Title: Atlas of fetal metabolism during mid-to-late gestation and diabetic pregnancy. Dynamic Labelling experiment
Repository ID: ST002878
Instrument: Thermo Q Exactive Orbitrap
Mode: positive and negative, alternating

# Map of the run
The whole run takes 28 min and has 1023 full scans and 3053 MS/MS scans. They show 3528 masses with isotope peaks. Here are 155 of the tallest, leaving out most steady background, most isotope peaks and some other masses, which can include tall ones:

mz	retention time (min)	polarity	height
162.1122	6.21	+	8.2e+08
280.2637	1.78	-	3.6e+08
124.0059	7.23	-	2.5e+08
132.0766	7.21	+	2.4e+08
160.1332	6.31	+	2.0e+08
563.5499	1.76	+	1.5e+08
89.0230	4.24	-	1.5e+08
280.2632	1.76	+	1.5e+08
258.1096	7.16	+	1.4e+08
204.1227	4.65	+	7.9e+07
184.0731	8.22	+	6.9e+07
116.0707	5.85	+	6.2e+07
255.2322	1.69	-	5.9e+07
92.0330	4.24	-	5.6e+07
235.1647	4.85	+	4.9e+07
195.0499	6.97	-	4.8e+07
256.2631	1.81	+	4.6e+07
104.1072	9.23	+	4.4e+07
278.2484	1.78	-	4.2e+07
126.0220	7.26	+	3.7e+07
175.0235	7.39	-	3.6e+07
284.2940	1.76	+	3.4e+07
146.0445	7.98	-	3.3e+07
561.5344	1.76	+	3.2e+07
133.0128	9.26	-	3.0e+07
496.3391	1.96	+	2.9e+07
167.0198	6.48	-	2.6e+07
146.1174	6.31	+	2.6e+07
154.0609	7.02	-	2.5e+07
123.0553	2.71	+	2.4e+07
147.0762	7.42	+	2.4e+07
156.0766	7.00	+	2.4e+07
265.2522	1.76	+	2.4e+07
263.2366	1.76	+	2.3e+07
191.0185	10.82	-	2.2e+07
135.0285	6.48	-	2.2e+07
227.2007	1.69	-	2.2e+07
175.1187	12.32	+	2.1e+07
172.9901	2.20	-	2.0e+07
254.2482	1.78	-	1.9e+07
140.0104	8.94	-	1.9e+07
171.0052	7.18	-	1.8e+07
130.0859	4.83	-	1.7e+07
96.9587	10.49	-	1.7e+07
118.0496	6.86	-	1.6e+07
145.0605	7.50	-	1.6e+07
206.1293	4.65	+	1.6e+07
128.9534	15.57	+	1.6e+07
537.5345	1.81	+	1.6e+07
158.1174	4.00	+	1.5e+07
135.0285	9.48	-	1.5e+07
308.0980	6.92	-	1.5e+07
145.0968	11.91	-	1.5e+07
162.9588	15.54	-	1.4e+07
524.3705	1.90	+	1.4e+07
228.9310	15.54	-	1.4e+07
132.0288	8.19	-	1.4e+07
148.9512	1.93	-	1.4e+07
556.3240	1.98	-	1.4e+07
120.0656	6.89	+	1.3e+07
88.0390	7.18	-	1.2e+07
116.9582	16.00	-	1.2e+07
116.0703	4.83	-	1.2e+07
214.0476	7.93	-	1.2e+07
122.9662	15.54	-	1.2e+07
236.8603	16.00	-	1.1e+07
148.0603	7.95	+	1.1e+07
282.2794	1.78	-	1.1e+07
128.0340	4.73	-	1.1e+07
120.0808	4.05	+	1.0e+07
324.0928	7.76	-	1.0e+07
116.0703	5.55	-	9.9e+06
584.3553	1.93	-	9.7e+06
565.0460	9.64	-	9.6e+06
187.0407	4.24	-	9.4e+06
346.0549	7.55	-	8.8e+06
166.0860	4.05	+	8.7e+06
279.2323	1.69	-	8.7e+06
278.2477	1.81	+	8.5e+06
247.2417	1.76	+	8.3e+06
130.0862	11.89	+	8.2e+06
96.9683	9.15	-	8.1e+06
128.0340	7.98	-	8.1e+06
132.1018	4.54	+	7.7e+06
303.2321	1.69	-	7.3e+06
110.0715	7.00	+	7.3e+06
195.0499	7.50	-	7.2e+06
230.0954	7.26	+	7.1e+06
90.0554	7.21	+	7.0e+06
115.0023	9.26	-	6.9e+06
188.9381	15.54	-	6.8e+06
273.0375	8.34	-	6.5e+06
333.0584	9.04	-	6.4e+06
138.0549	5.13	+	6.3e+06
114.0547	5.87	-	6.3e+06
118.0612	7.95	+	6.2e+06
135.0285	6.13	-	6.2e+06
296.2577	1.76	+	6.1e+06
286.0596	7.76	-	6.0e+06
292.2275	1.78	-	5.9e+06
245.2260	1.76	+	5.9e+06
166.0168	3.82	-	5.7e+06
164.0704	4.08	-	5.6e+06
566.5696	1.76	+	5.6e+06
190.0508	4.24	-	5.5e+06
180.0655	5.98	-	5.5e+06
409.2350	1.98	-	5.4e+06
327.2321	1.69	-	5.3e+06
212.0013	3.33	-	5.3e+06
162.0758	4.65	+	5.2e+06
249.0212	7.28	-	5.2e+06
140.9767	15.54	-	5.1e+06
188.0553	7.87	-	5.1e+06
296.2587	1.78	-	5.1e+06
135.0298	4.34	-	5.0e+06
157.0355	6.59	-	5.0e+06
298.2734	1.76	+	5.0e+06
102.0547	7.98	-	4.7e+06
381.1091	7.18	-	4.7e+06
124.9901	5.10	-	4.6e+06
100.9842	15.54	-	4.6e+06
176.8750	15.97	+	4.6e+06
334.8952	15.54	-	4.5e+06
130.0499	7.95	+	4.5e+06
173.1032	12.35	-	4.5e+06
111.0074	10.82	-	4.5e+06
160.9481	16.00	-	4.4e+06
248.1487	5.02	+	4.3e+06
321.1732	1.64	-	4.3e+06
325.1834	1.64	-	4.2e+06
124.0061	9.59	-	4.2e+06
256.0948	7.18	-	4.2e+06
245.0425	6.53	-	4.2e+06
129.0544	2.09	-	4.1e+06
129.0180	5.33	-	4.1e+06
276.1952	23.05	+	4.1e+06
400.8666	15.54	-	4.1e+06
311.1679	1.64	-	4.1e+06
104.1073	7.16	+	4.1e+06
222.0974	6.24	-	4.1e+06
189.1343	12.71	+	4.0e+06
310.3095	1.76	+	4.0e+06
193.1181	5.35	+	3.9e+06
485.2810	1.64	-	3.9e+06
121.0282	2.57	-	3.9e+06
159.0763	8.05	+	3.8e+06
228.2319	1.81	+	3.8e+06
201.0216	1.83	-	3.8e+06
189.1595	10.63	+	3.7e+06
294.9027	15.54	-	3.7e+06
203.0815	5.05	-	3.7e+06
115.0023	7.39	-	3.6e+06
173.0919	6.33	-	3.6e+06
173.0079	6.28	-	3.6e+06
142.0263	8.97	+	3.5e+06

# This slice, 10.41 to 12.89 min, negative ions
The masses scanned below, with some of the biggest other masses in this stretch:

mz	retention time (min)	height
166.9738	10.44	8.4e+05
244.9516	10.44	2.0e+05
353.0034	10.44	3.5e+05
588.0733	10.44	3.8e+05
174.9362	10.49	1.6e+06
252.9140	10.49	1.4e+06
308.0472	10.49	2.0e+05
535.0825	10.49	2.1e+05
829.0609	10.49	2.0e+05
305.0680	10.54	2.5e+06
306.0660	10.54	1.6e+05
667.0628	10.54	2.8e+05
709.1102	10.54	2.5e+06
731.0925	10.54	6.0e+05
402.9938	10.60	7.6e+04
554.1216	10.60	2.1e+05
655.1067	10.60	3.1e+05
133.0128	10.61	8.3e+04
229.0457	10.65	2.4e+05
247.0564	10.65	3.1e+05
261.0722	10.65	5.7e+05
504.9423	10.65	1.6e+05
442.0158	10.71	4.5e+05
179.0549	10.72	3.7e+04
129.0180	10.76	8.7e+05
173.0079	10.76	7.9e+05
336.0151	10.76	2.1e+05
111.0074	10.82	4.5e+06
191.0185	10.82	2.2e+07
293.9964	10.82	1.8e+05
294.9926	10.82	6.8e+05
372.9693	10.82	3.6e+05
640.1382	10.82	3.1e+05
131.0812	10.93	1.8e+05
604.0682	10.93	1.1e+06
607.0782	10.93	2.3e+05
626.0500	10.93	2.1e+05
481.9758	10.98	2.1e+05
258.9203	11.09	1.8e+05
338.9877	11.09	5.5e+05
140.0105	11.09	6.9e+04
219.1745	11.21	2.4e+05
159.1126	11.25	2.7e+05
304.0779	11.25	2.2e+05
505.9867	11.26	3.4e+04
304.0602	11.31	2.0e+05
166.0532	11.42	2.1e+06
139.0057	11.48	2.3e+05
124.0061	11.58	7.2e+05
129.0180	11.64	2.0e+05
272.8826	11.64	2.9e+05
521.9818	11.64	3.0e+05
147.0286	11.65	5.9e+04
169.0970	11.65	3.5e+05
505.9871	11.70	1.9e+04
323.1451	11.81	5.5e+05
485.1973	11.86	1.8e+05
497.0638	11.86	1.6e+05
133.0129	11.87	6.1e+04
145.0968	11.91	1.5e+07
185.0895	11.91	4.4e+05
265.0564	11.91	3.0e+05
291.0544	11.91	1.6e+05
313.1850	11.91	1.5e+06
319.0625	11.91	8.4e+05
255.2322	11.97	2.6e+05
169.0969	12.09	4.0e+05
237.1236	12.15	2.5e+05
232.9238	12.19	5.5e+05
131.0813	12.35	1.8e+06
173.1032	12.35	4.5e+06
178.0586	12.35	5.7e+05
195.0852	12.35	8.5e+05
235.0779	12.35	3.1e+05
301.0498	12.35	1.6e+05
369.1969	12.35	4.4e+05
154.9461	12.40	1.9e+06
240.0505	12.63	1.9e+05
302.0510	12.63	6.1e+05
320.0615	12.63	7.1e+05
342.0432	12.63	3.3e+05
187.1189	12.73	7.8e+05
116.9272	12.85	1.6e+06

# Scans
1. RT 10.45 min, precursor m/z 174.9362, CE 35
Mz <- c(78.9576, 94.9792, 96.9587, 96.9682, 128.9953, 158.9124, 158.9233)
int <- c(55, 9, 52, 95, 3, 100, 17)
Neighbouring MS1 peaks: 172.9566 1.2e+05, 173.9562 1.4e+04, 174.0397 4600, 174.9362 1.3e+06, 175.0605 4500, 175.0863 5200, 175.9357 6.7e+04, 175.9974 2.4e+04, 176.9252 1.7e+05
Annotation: Reads as inorganic or metal-containing ion. (p = 0.80)

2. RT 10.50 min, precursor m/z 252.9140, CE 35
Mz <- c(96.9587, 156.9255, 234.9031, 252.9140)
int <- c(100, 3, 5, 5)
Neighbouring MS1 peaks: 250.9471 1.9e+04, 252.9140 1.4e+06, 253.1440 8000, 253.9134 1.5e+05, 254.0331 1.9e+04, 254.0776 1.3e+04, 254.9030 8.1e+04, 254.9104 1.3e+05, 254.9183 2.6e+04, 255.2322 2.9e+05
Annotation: Reads as inorganic or metal-containing ion. (p = 0.80)

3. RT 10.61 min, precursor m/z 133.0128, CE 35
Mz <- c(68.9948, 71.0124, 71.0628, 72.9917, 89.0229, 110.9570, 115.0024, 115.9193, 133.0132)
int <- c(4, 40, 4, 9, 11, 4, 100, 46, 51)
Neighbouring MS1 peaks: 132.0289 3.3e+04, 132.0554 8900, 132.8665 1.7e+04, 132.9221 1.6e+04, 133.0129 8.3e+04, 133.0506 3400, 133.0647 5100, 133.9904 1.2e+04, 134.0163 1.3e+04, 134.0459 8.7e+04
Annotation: Losses from the precursor: H2O to 115.0024, CO2 to 89.0229.

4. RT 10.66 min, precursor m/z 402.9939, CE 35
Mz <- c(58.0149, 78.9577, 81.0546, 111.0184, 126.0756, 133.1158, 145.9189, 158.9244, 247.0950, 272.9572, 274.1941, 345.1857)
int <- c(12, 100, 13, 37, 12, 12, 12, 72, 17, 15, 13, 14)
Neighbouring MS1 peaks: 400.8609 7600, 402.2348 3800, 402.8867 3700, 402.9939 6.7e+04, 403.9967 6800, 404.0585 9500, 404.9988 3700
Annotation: The ion is C9H13N2O12P2-. A better scan would help confirm this.

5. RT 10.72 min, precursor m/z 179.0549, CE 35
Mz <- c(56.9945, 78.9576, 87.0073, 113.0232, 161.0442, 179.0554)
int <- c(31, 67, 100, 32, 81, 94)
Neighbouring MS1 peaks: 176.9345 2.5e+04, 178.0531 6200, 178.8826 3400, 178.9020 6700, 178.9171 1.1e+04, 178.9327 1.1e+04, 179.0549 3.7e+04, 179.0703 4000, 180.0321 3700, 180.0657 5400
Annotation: Tentative composition C6H11O6-.

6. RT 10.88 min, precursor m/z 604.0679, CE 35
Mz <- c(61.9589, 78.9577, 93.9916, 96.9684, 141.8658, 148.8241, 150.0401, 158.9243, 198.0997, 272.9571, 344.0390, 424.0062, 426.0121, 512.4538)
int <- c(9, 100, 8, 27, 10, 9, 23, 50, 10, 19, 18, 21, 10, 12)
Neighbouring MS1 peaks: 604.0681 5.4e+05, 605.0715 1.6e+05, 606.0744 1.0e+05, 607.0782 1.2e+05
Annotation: The ion is C16H24N5O16P2-. A better scan would help confirm this.

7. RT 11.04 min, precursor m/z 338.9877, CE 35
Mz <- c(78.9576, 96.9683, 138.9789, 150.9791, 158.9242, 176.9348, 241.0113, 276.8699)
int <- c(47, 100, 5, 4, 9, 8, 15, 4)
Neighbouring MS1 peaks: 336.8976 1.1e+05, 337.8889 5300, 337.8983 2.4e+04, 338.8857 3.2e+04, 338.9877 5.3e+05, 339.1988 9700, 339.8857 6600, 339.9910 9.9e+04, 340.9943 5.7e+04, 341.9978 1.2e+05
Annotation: Tentative composition C6H13O12P2-. This spectrum alone may not be enough to confirm it.

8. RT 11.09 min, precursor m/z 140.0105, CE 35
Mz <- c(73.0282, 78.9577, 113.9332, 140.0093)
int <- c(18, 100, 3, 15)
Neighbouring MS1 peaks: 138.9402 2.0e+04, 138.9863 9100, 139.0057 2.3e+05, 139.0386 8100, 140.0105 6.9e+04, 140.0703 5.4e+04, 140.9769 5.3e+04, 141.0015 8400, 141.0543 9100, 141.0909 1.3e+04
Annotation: [M-H]- of C2H8NO4P; best candidate, uncertain: Ethanolamine phosphate, NCCOP(=O)(O)O. The spectrum may be mixed.

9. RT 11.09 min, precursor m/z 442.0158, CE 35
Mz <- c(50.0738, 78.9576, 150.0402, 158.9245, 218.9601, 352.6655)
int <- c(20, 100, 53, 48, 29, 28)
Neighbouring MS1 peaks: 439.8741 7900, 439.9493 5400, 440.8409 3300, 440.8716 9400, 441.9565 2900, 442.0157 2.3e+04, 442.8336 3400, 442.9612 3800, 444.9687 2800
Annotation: Likely Guanosine diphosphate, Nc1nc(=O)c2ncn(C3OC(COP(=O)(O)OP(=O)(O)O)C(O)C3O)c2[nH]1 (C10H15N5O11P2, [M-H]-).

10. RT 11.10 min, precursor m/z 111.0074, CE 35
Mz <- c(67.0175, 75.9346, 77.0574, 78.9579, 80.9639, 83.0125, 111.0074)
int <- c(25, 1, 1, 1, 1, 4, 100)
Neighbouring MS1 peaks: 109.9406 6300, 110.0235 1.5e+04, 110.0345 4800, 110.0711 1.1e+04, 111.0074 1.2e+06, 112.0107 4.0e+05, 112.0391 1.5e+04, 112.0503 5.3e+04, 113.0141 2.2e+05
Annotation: Losses from the precursor: CO to 83.0125, CO2 to 67.0175.

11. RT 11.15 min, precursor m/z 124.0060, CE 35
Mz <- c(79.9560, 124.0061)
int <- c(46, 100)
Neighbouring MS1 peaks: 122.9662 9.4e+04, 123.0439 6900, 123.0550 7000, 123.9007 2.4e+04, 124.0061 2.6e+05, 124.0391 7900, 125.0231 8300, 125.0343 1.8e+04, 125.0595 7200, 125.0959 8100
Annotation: Reads as inorganic or metal-containing ion. (p = 0.80)

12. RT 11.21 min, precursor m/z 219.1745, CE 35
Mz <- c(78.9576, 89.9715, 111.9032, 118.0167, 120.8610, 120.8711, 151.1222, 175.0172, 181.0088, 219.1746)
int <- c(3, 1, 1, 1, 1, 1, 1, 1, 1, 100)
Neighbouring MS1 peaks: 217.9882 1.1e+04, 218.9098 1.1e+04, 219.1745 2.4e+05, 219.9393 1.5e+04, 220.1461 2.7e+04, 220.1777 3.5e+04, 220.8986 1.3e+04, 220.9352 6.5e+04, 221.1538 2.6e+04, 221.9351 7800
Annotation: Tentative composition C15H23O-.

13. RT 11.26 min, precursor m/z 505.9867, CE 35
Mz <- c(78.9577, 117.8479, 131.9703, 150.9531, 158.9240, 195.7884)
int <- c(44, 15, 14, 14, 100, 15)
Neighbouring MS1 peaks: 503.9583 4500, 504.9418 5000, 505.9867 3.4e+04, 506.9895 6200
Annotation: The ion is C10H15N5O13P3-. Much of the strong signal is not assigned to this ion.

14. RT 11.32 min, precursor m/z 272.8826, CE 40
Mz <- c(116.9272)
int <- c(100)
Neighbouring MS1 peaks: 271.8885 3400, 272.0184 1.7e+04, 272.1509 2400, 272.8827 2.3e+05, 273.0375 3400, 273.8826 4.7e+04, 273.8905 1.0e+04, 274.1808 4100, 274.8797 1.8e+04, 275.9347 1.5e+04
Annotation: Reads as inorganic or metal-containing ion. (p = 0.80)

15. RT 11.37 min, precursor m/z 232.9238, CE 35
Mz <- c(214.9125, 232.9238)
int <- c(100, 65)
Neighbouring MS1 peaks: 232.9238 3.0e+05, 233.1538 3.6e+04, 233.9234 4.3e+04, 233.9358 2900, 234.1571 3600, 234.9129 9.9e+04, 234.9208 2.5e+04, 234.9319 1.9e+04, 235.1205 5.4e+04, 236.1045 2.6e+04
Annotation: Reads as inorganic or metal-containing ion. (p = 0.65)

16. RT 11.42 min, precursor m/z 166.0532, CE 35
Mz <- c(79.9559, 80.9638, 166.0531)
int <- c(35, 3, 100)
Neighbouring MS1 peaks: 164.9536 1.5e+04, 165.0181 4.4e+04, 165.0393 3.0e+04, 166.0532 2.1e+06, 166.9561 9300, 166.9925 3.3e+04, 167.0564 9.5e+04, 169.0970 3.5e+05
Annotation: Tentative composition C7H9N3P-. Possibly formed in the source.

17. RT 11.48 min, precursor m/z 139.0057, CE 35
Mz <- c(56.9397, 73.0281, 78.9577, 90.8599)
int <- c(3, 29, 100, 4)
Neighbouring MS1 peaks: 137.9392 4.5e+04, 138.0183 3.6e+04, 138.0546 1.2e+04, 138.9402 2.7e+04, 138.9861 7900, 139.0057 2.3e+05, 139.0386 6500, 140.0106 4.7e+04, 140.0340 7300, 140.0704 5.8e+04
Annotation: Reads as inorganic or metal-containing ion. (p = 0.65)

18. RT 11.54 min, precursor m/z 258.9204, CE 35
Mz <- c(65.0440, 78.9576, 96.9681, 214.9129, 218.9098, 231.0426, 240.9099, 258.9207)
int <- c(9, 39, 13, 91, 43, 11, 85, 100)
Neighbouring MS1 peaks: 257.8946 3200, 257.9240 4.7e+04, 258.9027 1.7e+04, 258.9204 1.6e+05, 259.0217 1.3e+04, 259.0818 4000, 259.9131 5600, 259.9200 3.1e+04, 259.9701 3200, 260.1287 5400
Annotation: Reads as inorganic or metal-containing ion. (p = 0.80)

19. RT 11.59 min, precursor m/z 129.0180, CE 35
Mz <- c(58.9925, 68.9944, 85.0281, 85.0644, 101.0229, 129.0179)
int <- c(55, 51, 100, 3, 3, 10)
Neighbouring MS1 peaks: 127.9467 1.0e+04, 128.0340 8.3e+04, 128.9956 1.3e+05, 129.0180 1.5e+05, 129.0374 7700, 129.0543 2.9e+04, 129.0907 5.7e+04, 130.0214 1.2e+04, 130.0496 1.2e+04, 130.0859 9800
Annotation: Tentative composition C5H5O4-. The spectrum may be mixed.

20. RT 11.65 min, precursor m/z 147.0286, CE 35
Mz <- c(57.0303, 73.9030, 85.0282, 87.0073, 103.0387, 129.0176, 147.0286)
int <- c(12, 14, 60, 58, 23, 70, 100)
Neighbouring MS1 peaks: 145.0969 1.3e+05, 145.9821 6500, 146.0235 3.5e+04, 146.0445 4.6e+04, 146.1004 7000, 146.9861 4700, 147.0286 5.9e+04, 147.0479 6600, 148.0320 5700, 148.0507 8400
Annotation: Losses from the precursor: H2O to 129.0176, CO2 to 103.0387, C2H4O2 to 87.0073.

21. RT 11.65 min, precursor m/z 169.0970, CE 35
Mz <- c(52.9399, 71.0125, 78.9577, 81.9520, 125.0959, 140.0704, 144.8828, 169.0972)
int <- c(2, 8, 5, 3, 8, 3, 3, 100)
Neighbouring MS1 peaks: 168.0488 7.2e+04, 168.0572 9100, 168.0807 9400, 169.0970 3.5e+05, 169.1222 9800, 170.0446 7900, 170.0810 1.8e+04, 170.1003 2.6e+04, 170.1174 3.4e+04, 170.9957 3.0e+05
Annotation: Tentative composition C8H13N2O2-. This spectrum alone may not be enough to confirm it.

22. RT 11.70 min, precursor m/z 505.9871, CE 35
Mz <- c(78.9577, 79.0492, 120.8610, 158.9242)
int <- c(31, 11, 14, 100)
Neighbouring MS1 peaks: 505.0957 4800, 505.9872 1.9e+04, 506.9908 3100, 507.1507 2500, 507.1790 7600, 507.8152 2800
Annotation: Ion C10H15N5O13P3-, likely [M-H]- of C10H16N5O13P3; structure open. Much of the strong signal is not assigned to this ion.

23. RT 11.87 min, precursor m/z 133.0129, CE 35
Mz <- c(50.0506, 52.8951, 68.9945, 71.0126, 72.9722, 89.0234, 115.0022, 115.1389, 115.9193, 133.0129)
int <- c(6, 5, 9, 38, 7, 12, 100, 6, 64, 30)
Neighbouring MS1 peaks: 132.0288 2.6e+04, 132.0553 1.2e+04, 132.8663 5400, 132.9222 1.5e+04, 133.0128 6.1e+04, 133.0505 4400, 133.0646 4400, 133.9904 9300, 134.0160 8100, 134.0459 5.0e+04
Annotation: Losses from the precursor: H2O to 115.0022, CO2 to 89.0234.

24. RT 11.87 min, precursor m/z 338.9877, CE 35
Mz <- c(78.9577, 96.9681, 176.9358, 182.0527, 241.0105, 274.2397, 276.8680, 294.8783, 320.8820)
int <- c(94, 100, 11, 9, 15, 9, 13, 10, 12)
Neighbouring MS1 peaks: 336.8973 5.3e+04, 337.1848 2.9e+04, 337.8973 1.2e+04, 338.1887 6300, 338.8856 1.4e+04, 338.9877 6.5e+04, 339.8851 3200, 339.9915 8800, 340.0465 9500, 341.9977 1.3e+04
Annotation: Tentative composition C6H13O12P2-. This spectrum alone may not be enough to confirm it.

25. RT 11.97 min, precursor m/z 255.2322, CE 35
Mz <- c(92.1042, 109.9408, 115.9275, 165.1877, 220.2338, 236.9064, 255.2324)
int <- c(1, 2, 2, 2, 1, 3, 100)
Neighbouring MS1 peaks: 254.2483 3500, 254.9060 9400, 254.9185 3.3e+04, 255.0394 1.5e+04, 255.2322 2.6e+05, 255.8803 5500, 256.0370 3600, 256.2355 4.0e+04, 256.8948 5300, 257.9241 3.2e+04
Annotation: Tentative composition C16H31O2-.

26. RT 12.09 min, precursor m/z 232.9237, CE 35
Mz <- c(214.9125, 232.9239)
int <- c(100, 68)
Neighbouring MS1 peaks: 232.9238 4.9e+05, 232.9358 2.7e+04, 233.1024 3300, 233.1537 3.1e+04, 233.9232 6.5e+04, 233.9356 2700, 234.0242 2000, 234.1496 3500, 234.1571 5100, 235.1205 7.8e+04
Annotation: Reads as inorganic or metal-containing ion. A better scan would help confirm this. (p = 0.78)

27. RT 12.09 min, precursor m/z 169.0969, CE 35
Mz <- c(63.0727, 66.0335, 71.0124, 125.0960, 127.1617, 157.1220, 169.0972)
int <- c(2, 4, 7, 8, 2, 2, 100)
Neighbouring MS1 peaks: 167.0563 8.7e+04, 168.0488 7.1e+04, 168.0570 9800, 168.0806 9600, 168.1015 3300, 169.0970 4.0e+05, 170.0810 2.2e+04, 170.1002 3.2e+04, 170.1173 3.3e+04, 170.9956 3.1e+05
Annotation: Tentative composition C8H13N2O2-. This spectrum alone may not be enough to confirm it.

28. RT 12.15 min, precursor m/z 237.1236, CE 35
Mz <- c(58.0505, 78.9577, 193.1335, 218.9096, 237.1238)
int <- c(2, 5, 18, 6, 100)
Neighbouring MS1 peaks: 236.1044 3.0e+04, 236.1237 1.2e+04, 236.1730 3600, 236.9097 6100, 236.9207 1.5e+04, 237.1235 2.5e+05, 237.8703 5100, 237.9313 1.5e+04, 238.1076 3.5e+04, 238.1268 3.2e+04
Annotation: Tentative composition C12H17N2O3-. A better scan would help confirm this.

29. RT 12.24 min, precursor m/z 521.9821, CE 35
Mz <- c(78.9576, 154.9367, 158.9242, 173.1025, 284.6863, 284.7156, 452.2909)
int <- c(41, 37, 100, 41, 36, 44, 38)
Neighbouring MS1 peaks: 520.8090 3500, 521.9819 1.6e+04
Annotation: Ion C10H15N5O14P3-, likely [M-H]- of C10H16N5O14P3; structure open. Much of the strong signal is not assigned to this ion.

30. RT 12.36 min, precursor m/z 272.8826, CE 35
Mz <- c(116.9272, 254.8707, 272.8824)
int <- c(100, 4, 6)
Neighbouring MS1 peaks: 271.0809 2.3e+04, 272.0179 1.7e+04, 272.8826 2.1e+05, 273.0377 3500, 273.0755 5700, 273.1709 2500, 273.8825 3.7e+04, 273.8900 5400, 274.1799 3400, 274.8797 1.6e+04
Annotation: Reads as inorganic or metal-containing ion. (p = 0.80)

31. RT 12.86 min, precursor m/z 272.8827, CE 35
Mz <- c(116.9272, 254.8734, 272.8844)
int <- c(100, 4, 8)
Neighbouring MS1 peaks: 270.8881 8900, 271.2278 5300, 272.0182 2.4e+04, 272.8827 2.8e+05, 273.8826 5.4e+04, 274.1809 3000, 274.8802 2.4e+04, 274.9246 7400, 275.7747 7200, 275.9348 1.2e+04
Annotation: Reads as inorganic or metal-containing ion. (p = 0.65)

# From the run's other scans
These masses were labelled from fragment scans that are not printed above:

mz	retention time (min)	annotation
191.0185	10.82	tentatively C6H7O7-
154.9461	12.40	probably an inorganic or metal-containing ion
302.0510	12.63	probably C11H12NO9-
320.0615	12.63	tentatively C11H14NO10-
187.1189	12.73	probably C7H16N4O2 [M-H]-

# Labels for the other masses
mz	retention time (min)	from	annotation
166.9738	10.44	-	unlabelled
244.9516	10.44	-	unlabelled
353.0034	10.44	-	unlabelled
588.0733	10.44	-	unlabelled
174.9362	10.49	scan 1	probably an inorganic or metal-containing ion
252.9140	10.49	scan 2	probably an inorganic or metal-containing ion
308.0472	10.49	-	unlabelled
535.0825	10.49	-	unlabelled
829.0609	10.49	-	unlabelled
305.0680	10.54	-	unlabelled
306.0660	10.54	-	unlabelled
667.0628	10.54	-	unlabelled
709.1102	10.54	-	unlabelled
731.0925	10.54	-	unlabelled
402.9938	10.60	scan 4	probably C9H13N2O12P2-
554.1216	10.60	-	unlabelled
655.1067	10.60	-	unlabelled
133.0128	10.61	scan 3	unlabelled
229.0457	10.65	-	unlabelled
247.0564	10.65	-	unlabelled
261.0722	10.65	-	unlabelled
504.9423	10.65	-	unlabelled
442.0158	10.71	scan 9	likely Guanosine diphosphate, C10H15N5O11P2 [M-H]-
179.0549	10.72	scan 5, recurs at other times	tentatively C6H11O6- (perhaps background, or a peak's tail)
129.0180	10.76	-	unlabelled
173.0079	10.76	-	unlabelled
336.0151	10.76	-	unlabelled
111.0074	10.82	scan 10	unlabelled
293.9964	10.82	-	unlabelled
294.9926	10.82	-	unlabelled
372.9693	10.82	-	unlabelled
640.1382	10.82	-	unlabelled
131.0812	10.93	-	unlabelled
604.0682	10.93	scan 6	probably C16H24N5O16P2-
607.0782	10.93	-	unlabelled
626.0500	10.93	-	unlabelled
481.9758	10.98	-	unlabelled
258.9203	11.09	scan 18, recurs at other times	probably an inorganic or metal-containing ion (perhaps background, or a peak's tail)
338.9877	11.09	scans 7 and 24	tentatively C6H13O12P2-
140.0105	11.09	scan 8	tentatively Ethanolamine phosphate, C2H8NO4P [M-H]- (the spectrum may be mixed)
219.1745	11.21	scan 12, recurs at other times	tentatively C15H23O- (perhaps background, or a peak's tail)
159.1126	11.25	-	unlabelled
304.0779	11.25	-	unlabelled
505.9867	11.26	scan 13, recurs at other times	probably C10H15N5O13P3- (the spectrum may be mixed) (perhaps background, or a peak's tail)
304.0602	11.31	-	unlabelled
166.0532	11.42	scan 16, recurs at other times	tentatively C7H9N3P- (perhaps background, or a peak's tail)
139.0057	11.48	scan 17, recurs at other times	probably an inorganic or metal-containing ion (perhaps background, or a peak's tail)
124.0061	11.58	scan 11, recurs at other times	probably an inorganic or metal-containing ion (perhaps background, or a peak's tail)
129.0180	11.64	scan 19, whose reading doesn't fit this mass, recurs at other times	unlabelled (perhaps background, or a peak's tail)
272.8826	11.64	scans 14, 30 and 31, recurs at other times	probably an inorganic or metal-containing ion (perhaps background, or a peak's tail)
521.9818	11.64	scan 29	probably C10H16N5O14P3 [M-H]- (the spectrum may be mixed)
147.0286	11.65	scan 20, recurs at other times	unlabelled (perhaps background, or a peak's tail)
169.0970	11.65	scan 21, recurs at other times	tentatively C8H13N2O2- (perhaps background, or a peak's tail)
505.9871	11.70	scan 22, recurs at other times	probably C10H16N5O13P3 [M-H]- (the spectrum may be mixed) (perhaps background, or a peak's tail)
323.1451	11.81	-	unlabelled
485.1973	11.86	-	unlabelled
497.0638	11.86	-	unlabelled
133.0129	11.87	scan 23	unlabelled
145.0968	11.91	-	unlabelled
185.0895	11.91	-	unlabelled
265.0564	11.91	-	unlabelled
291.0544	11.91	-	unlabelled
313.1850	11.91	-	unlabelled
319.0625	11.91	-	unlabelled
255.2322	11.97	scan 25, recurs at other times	tentatively C16H31O2- (perhaps background, or a peak's tail)
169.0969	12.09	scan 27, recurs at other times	tentatively C8H13N2O2- (perhaps background, or a peak's tail)
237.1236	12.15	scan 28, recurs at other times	tentatively C12H17N2O3- (perhaps background, or a peak's tail)
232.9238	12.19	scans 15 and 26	probably an inorganic or metal-containing ion
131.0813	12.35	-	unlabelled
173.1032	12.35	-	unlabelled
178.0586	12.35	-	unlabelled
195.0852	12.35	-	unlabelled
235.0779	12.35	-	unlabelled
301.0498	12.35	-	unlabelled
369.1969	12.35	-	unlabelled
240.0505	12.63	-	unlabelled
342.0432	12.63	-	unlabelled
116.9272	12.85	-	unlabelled